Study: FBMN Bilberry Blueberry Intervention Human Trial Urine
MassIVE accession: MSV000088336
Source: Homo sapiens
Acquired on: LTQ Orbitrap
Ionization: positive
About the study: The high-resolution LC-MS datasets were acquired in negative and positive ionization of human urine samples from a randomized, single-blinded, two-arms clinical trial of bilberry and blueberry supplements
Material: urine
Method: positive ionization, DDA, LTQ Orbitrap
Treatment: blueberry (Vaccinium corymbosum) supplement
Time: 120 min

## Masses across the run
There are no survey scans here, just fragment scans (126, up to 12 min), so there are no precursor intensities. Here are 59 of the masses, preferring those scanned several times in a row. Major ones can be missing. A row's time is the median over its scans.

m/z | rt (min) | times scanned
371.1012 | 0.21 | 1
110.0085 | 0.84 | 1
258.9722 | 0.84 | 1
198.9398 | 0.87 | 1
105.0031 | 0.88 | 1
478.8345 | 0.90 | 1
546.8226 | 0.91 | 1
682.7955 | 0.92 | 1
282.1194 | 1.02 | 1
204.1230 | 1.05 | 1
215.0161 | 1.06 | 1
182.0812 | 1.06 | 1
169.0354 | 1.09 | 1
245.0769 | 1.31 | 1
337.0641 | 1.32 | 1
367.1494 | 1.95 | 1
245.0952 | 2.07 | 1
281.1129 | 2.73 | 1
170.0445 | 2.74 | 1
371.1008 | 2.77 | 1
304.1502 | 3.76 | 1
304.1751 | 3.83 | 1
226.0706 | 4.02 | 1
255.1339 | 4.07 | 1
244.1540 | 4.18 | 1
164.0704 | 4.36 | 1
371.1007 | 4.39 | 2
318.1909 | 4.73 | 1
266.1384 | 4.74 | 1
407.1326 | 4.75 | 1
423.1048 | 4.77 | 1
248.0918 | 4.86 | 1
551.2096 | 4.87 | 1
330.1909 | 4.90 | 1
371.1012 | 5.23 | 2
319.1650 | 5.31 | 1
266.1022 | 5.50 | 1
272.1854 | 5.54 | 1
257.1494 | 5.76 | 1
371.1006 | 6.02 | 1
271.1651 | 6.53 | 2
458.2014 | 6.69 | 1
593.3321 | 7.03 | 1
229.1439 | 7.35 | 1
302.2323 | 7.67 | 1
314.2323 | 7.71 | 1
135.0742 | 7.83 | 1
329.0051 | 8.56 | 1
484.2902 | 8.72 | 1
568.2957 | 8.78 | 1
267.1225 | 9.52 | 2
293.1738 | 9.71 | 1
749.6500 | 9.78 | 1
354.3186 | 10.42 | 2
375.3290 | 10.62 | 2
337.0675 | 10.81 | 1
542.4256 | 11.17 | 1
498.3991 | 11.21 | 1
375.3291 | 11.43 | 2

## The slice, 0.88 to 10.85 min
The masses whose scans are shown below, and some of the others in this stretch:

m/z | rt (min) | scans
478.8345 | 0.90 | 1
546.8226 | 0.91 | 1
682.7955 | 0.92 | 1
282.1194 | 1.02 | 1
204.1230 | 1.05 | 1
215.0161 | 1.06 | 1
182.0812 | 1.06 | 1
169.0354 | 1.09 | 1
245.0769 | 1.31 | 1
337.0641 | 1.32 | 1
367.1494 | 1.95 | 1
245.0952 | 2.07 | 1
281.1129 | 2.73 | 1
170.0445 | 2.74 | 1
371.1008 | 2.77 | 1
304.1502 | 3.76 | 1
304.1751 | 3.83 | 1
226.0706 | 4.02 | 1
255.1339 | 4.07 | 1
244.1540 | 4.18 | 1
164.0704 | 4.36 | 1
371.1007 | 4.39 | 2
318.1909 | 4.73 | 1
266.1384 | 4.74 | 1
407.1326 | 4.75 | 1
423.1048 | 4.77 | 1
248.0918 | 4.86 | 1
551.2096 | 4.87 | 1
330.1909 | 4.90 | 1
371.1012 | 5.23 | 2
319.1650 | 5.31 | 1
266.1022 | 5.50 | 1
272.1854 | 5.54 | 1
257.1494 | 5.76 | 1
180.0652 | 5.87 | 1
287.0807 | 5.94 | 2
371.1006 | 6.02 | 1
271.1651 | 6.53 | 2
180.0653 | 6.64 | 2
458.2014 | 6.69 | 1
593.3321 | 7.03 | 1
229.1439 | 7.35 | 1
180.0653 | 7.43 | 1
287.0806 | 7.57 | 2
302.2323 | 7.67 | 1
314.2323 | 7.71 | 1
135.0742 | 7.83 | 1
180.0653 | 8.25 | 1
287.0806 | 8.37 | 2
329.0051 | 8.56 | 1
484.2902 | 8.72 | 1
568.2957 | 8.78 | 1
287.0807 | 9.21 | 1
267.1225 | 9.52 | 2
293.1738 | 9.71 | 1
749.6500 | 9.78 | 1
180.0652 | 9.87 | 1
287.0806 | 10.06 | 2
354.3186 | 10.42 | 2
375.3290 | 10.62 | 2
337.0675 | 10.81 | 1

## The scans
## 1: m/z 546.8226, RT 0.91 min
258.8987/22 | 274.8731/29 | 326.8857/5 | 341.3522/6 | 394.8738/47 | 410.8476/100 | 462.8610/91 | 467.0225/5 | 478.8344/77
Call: Reads as inorganic or metal-containing ion.

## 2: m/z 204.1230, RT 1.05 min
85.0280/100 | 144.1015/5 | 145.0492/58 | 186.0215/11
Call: Composition C9H18NO4+; not identified further. Class: Carboxylic acids and derivatives.
Peak assignments:
- 145.0492 C6H9O4+ (C3H9N lost)
- 144.1015 C7H14NO2+ (C2H4O2 lost)
- 85.0280 C4H5O2+

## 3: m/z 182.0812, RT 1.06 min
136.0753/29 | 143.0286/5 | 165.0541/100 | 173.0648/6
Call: Ion C9H12NO3+, likely [M+H]+ of C9H11NO3; structure open.
Possible structures for C9H11NO3 [M+H]+ (probability):
- Tyrosine, NC(Cc1ccc(O)cc1)C(=O)O: 49%
- not listed: 51%
Peak assignments:
- 165.0541 C9H9O3+ (NH3 lost)
- 136.0753 C8H10NO+ (CH2O2 lost)

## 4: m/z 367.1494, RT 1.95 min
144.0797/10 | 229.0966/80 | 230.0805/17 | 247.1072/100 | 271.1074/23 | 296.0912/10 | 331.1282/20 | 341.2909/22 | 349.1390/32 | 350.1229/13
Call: [M+H]+ of C17H22N2O7. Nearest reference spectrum Tryptophan 2-C-mannoside, NC(Cc1c(C2OC(CO)C(O)C(O)C2O)[nH]c2ccccc12)C(=O)O; the fit is partial, so an isomer is as likely.
Peak assignments:
- 350.1229 C17H20NO7+ (NH3 lost)
- 349.1390 C17H21N2O6+ (H2O lost)
- 331.1282 C17H19N2O5+ (2 H2O lost)
- 247.1072 C13H15N2O3+
- 230.0805 C13H12NO3+
- 229.0966 C13H13N2O2+
- 144.0797 C10H10N+

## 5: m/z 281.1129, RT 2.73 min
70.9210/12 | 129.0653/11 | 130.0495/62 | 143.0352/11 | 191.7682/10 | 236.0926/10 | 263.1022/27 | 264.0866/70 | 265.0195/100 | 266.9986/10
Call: Composition C13H17N2O5+; not identified further. A better scan would help confirm this.
Peak assignments:
- 264.0866 C13H14NO5+ (NH3 lost)
- 263.1022 C13H15N2O4+ (H2O lost)
- 130.0495 C5H8NO3+
- 129.0653 C5H9N2O2+

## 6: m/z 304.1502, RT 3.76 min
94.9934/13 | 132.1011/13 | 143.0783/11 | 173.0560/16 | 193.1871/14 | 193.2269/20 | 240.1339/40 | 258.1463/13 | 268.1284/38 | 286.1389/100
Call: Ion C12H22N3O6+, likely [M+H]+ of C12H21N3O6; structure open.
Peak assignments:
- 286.1389 C12H20N3O5+ (H2O lost)
- 268.1284 C12H18N3O4+ (2 H2O lost)
- 240.1339 C11H18N3O3+ (CH2O2 + H2O lost)
- 173.0560 C6H9N2O4+
- 132.1011 C6H14NO2+

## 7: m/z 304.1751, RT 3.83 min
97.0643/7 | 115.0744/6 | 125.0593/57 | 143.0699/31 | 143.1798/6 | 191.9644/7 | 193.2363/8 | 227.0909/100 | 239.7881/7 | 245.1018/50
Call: Composition C14H26NO6+; not identified further.
Peak assignments:
- 245.1018 C11H17O6+ (C3H9N lost)
- 227.0909 C11H15O5+
- 143.1798 C10H23+
- 143.0699 C7H11O3+
- 125.0593 C7H9O2+
- 115.0744 C6H11O2+
- 97.0643 C6H9O+

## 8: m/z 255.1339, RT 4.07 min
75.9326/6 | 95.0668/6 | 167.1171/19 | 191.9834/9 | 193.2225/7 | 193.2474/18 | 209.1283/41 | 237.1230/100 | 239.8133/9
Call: Ion C12H19N2O4+, likely [M+H]+ of C12H18N2O4; structure open. Class: Carboxylic acids and derivatives.
Possible structures for C12H18N2O4 [M+H]+ (probability):
- 2-acetamido-6-(5-oxo-2H-pyrrol-1-yl)hexanoic acid, CC(=O)NC(CCCCN1CC=CC1=O)C(=O)O: 11%
- not listed: 89%
Peak assignments:
- 237.1230 C12H17N2O3+ (H2O lost)
- 209.1283 C11H17N2O2+ (CH2O2 lost)
- 167.1171 C9H15N2O+ (C3H4O3 lost)

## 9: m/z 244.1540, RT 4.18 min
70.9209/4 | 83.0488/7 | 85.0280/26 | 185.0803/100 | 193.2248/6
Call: Composition C12H22NO4+; not identified further. Class: Fatty Acyls.
Peak assignments:
- 185.0803 C9H13O4+ (C3H9N lost)
- 85.0280 C4H5O2+
- 83.0488 C5H7O+

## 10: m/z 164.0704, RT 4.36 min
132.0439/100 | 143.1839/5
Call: Ion C9H10NO2+, likely [M+H]+ of C9H9NO2; structure open.
Peak assignments:
- 132.0439 C8H6NO+ (CH4O lost)

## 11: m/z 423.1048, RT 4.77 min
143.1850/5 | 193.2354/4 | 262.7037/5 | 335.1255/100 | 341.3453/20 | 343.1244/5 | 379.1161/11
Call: Best ion formula, uncertain: C21H20NaO8+.
Peak assignments:
- 335.1255 C19H20NaO4+ (C2O4 lost)

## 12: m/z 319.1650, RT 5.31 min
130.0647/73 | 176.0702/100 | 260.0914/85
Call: Ion C17H23N2O4+, likely [M+H]+ of C17H22N2O4; structure open.
Possible structures for C17H22N2O4 [M+H]+ (probability):
- C[N+](C)(C)CC(CC(=O)[O-])OC(=O)Cc1c[nH]c2ccccc12: 49%
- not listed: 51%
Peak assignments:
- 260.0914 C14H14NO4+ (C3H9N lost)
- 176.0702 C10H10NO2+
- 130.0647 C9H8N+

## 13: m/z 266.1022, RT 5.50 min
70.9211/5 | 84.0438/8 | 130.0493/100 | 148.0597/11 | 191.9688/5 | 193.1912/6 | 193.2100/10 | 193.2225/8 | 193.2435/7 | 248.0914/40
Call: Best ion formula, uncertain: C13H16NO5+. A better scan would help confirm this.
Possible structures for C13H15NO5 [M+H]+ (probability):
- N-Phenylacetylglutamic acid, O=C(O)CCC(NC(=O)Cc1ccccc1)C(=O)O: 10%
- not listed: 90%
Peak assignments:
- 248.0914 C13H14NO4+ (H2O lost)
- 148.0597 C5H10NO4+
- 130.0493 C5H8NO3+
- 84.0438 C4H6NO+

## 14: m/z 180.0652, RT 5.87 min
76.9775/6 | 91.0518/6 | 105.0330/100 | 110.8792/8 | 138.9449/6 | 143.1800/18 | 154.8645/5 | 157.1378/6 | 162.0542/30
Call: [M+H]+ of C9H9NO3, probably Hippuric acid, O=C(O)CNC(=O)c1ccccc1. Class: Benzene and substituted derivatives. A better scan would help confirm this.
Possible structures for C9H9NO3 [M+H]+ (probability):
- Hippuric acid, O=C(O)CNC(=O)c1ccccc1: 85%
- not listed: 15%
Peak assignments:
- 162.0542 C9H8NO2+ (H2O lost)
- 105.0330 C7H5O+ benzoyl

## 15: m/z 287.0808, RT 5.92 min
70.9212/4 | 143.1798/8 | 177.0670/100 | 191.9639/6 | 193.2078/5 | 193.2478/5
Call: Best ion formula, uncertain: C9H21O6P2+. A better scan would help confirm this.
Possible structures for C9H20O6P2 [M+H]+ (probability):
- CCC1(COP(C)(=O)OC)COP(C)(=O)OC1: 24%
- not listed: 76%
Peak assignments:
- 177.0670 C7H14O3P+

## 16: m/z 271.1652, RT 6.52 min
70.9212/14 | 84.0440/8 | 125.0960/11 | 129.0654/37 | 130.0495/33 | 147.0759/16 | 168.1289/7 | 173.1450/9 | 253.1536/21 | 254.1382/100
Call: Likely the lipid FA 8:1 amide of glutamine (C13H22N2O4, [M+H]+).
Peak assignments:
- 254.1382 C13H20NO4+ (NH3 lost)
- 253.1536 C13H21N2O3+ (H2O lost)
- 147.0759 C5H11N2O3+
- 130.0495 C5H8NO3+
- 129.0654 C5H9N2O2+
- 125.0960 C8H13O+
- 84.0440 C4H6NO+

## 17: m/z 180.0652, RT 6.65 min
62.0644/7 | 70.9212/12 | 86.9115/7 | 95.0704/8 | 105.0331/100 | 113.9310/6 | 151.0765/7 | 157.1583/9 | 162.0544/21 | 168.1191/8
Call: [M+H]+ of C9H9NO3, probably Hippuric acid, O=C(O)CNC(=O)c1ccccc1. A better scan would help confirm this.
Possible structures for C9H9NO3 [M+H]+ (probability):
- Hippuric acid, O=C(O)CNC(=O)c1ccccc1: 71%
- not listed: 29%
Peak assignments:
- 162.0544 C9H8NO2+ (H2O lost)
- 105.0331 C7H5O+ benzoyl

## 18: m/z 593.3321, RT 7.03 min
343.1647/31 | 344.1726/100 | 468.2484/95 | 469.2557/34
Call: Ion C33H45N4O6+, likely [M+H]+ of C33H44N4O6; structure open. Class: Tetrapyrroles and derivatives.
Possible structures for C33H44N4O6 [M+H]+ (probability):
- CCC1=C(C)C(Cc2[nH]c(C=C3N=C(CC4NC(=O)C(C)C4CC)C(C)=C3CCC(=O)O)c(CCC(=O)O)c2C)NC1=O (in silico): 19%
- not listed: 81%
Peak assignments:
- 468.2484 C26H34N3O5+
- 344.1726 C19H24N2O4+•
- 343.1647 C19H23N2O4+

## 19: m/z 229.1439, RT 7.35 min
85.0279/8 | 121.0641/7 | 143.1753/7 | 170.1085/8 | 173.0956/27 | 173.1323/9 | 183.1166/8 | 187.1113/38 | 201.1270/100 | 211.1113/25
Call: Best ion formula, uncertain: C12H21O4+. A better scan would help confirm this. Much of the strong signal is not assigned to this ion.

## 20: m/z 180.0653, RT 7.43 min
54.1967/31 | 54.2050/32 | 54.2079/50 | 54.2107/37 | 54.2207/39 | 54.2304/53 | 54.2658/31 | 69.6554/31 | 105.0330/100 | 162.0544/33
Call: Ion C9H10NO3+, likely [M+H]+ of C9H9NO3; structure open. Much of the strong signal is not assigned to this ion.

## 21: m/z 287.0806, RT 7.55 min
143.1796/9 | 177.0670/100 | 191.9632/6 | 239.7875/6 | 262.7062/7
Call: Best ion formula, uncertain: C9H21O6P2+. A better scan would help confirm this.
Possible structures for C9H20O6P2 [M+H]+ (probability):
- CCC1(COP(C)(=O)OC)COP(C)(=O)OC1: 24%
- not listed: 76%
Peak assignments:
- 177.0670 C7H14O3P+

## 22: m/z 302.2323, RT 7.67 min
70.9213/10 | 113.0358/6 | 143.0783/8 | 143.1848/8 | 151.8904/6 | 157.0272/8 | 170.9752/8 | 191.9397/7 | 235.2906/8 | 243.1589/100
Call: Best ion formula, uncertain: C16H32NO4+.
Peak assignments:
- 243.1589 C13H23O4+ (C3H9N lost)

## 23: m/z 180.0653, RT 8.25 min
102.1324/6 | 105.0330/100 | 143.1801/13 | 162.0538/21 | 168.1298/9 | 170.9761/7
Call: Tentatively Hippuric acid, O=C(O)CNC(=O)c1ccccc1 (C9H9NO3, [M+H]+).
Possible structures for C9H9NO3 [M+H]+ (probability):
- Hippuric acid, O=C(O)CNC(=O)c1ccccc1: 56%
- not listed: 44%
Peak assignments:
- 162.0538 C9H8NO2+ (H2O lost)
- 105.0330 C7H5O+ (C2H5NO2 lost)

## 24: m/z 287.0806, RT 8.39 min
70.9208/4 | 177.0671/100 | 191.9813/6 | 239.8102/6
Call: Ion C9H21O6P2+, likely [M+H]+ of C9H20O6P2; structure open. A better scan would help confirm this.
Possible structures for C9H20O6P2 [M+H]+ (probability):
- CCC1(COP(C)(=O)OC)COP(C)(=O)OC1: 24%
- not listed: 76%
Peak assignments:
- 177.0671 C7H14O3P+

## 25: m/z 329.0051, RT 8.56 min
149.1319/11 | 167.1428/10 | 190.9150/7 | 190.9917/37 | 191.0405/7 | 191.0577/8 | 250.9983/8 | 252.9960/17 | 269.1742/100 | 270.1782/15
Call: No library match. Formula: undetermined.

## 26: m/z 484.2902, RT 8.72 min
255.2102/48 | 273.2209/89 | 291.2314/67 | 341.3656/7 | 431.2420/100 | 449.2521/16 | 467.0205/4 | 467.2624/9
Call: [M+NH4]+ of C25H38O8; a weak lead is Androsterone glucuronide, CC12CCC3C(CCC4CC(OC5OC(C(=O)O)C(O)C(O)C5O)CCC43C)C1CCC2=O or something close to it. Class: Steroids and steroid derivatives.
Peak assignments:
- 467.2624 C25H39O8+ (NH3 lost)
- 449.2521 C25H37O7+ (H2O + NH3 lost)
- 431.2420 C25H35O6+ (2 H2O + NH3 lost)
- 291.2314 C19H31O2+
- 273.2209 C19H29O+
- 255.2102 C19H27+

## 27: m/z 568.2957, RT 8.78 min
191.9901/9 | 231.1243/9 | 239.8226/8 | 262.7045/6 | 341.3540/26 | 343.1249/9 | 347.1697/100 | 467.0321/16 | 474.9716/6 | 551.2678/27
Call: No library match. Formula: undetermined. Mass differences fit NH3 to 551.2678.

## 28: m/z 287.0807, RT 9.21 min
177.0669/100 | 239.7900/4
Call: Tentatively CCC1(COP(C)(=O)OC)COP(C)(=O)OC1 (C9H20O6P2, [M+H]+). A better scan would help confirm this.
Possible structures for C9H20O6P2 [M+H]+ (probability):
- CCC1(COP(C)(=O)OC)COP(C)(=O)OC1: 62%
- not listed: 38%
Peak assignments:
- 177.0669 C7H14O3P+

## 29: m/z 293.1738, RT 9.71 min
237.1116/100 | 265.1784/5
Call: Best ion formula, uncertain: C17H25O4+.
Peak assignments:
- 265.1784 C16H25O3+ (CO lost)
- 237.1116 C13H17O4+ (C4H8 lost)

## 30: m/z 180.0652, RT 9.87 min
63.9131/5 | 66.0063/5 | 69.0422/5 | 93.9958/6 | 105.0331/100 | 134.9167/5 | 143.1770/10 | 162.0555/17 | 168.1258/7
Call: [M+H]+ of C9H9NO3, probably Hippuric acid, O=C(O)CNC(=O)c1ccccc1. Class: Benzene and substituted derivatives. A better scan would help confirm this.
Possible structures for C9H9NO3 [M+H]+ (probability):
- Hippuric acid, O=C(O)CNC(=O)c1ccccc1: 74%
- not listed: 26%
Peak assignments:
- 162.0555 C9H8NO2+ (H2O lost)
- 105.0331 C7H5O+ benzoyl

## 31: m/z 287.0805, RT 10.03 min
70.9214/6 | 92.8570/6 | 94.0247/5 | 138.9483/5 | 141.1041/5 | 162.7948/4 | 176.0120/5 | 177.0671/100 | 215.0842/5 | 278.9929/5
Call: Tentatively CCC1(COP(C)(=O)OC)COP(C)(=O)OC1 (C9H20O6P2, [M+H]+). A better scan would help confirm this.
Possible structures for C9H20O6P2 [M+H]+ (probability):
- CCC1(COP(C)(=O)OC)COP(C)(=O)OC1: 66%
- not listed: 34%
Peak assignments:
- 177.0671 C7H14O3P+

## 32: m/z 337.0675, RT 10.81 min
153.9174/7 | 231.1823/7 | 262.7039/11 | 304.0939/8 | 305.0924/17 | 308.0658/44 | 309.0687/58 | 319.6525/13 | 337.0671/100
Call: Best ion formula, uncertain: C23H13OS+. A better scan would help confirm this.

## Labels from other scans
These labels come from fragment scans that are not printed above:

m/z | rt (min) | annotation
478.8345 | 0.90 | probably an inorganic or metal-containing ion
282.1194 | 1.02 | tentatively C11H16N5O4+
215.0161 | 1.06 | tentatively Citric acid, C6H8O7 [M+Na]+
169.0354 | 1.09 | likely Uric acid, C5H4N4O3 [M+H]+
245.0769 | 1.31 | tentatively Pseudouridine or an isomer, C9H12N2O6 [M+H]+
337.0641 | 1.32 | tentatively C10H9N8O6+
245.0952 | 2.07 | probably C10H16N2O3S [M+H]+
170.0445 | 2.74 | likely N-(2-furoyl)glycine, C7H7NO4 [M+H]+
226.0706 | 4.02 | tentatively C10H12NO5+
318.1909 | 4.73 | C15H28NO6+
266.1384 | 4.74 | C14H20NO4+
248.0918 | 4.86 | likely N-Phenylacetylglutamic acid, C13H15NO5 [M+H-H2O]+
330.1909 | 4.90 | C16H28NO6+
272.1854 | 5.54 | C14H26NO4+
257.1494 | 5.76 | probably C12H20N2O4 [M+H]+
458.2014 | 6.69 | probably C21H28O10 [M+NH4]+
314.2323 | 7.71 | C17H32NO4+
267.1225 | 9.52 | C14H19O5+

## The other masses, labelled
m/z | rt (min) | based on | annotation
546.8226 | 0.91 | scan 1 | probably an inorganic or metal-containing ion
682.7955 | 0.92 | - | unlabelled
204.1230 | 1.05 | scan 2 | C9H18NO4+
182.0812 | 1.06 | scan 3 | probably C9H11NO3 [M+H]+
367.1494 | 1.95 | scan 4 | tentatively Tryptophan 2-C-mannoside or an isomer, C17H22N2O7 [M+H]+
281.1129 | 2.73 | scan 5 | probably C13H17N2O5+
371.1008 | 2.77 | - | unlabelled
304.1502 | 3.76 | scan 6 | probably C12H21N3O6 [M+H]+
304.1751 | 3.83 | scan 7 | C14H26NO6+
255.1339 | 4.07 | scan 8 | probably C12H18N2O4 [M+H]+
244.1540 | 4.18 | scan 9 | C12H22NO4+
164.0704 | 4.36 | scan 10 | probably C9H9NO2 [M+H]+
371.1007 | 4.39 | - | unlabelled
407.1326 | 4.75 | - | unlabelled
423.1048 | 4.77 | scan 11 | tentatively C21H20NaO8+
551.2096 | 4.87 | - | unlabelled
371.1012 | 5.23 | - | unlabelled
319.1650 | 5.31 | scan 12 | probably C17H22N2O4 [M+H]+
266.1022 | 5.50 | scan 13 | tentatively C13H16NO5+
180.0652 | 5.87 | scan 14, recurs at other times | likely Hippuric acid, C9H9NO3 [M+H]+ (perhaps background, or a peak's tail)
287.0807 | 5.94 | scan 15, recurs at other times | tentatively C9H21O6P2+ (perhaps background, or a peak's tail)
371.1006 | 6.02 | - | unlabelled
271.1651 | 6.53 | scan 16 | likely FA 8:1 amide of glutamine, C13H22N2O4 [M+H]+
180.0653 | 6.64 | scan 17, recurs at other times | likely Hippuric acid, C9H9NO3 [M+H]+ (perhaps background, or a peak's tail)
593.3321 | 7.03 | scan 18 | probably C33H44N4O6 [M+H]+
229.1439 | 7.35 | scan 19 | tentatively C12H21O4+ (the spectrum may be mixed)
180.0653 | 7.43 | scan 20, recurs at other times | probably C9H9NO3 [M+H]+ (the spectrum may be mixed) (perhaps background, or a peak's tail)
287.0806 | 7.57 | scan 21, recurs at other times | tentatively C9H21O6P2+ (perhaps background, or a peak's tail)
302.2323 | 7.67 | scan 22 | tentatively C16H32NO4+
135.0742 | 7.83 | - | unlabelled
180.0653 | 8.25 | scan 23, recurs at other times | tentatively Hippuric acid, C9H9NO3 [M+H]+ (perhaps background, or a peak's tail)
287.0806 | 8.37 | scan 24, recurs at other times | probably C9H20O6P2 [M+H]+ (perhaps background, or a peak's tail)
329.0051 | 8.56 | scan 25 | unlabelled
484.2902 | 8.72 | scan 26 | tentatively Androsterone glucuronide or an isomer, C25H38O8 [M+NH4]+
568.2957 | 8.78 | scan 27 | unlabelled
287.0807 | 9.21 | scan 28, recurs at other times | tentatively CCC1(COP(C)(=O)OC)COP(C)(=O)OC1, C9H20O6P2 [M+H]+, usually a lab contaminant (perhaps background, or a peak's tail)
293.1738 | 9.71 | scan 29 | tentatively C17H25O4+
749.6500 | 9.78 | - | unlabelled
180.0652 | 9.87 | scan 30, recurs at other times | likely Hippuric acid, C9H9NO3 [M+H]+ (perhaps background, or a peak's tail)
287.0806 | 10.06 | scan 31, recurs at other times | tentatively CCC1(COP(C)(=O)OC)COP(C)(=O)OC1, C9H20O6P2 [M+H]+, usually a lab contaminant (perhaps background, or a peak's tail)
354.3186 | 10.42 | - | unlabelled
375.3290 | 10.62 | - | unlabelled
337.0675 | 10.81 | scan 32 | tentatively C23H13OS+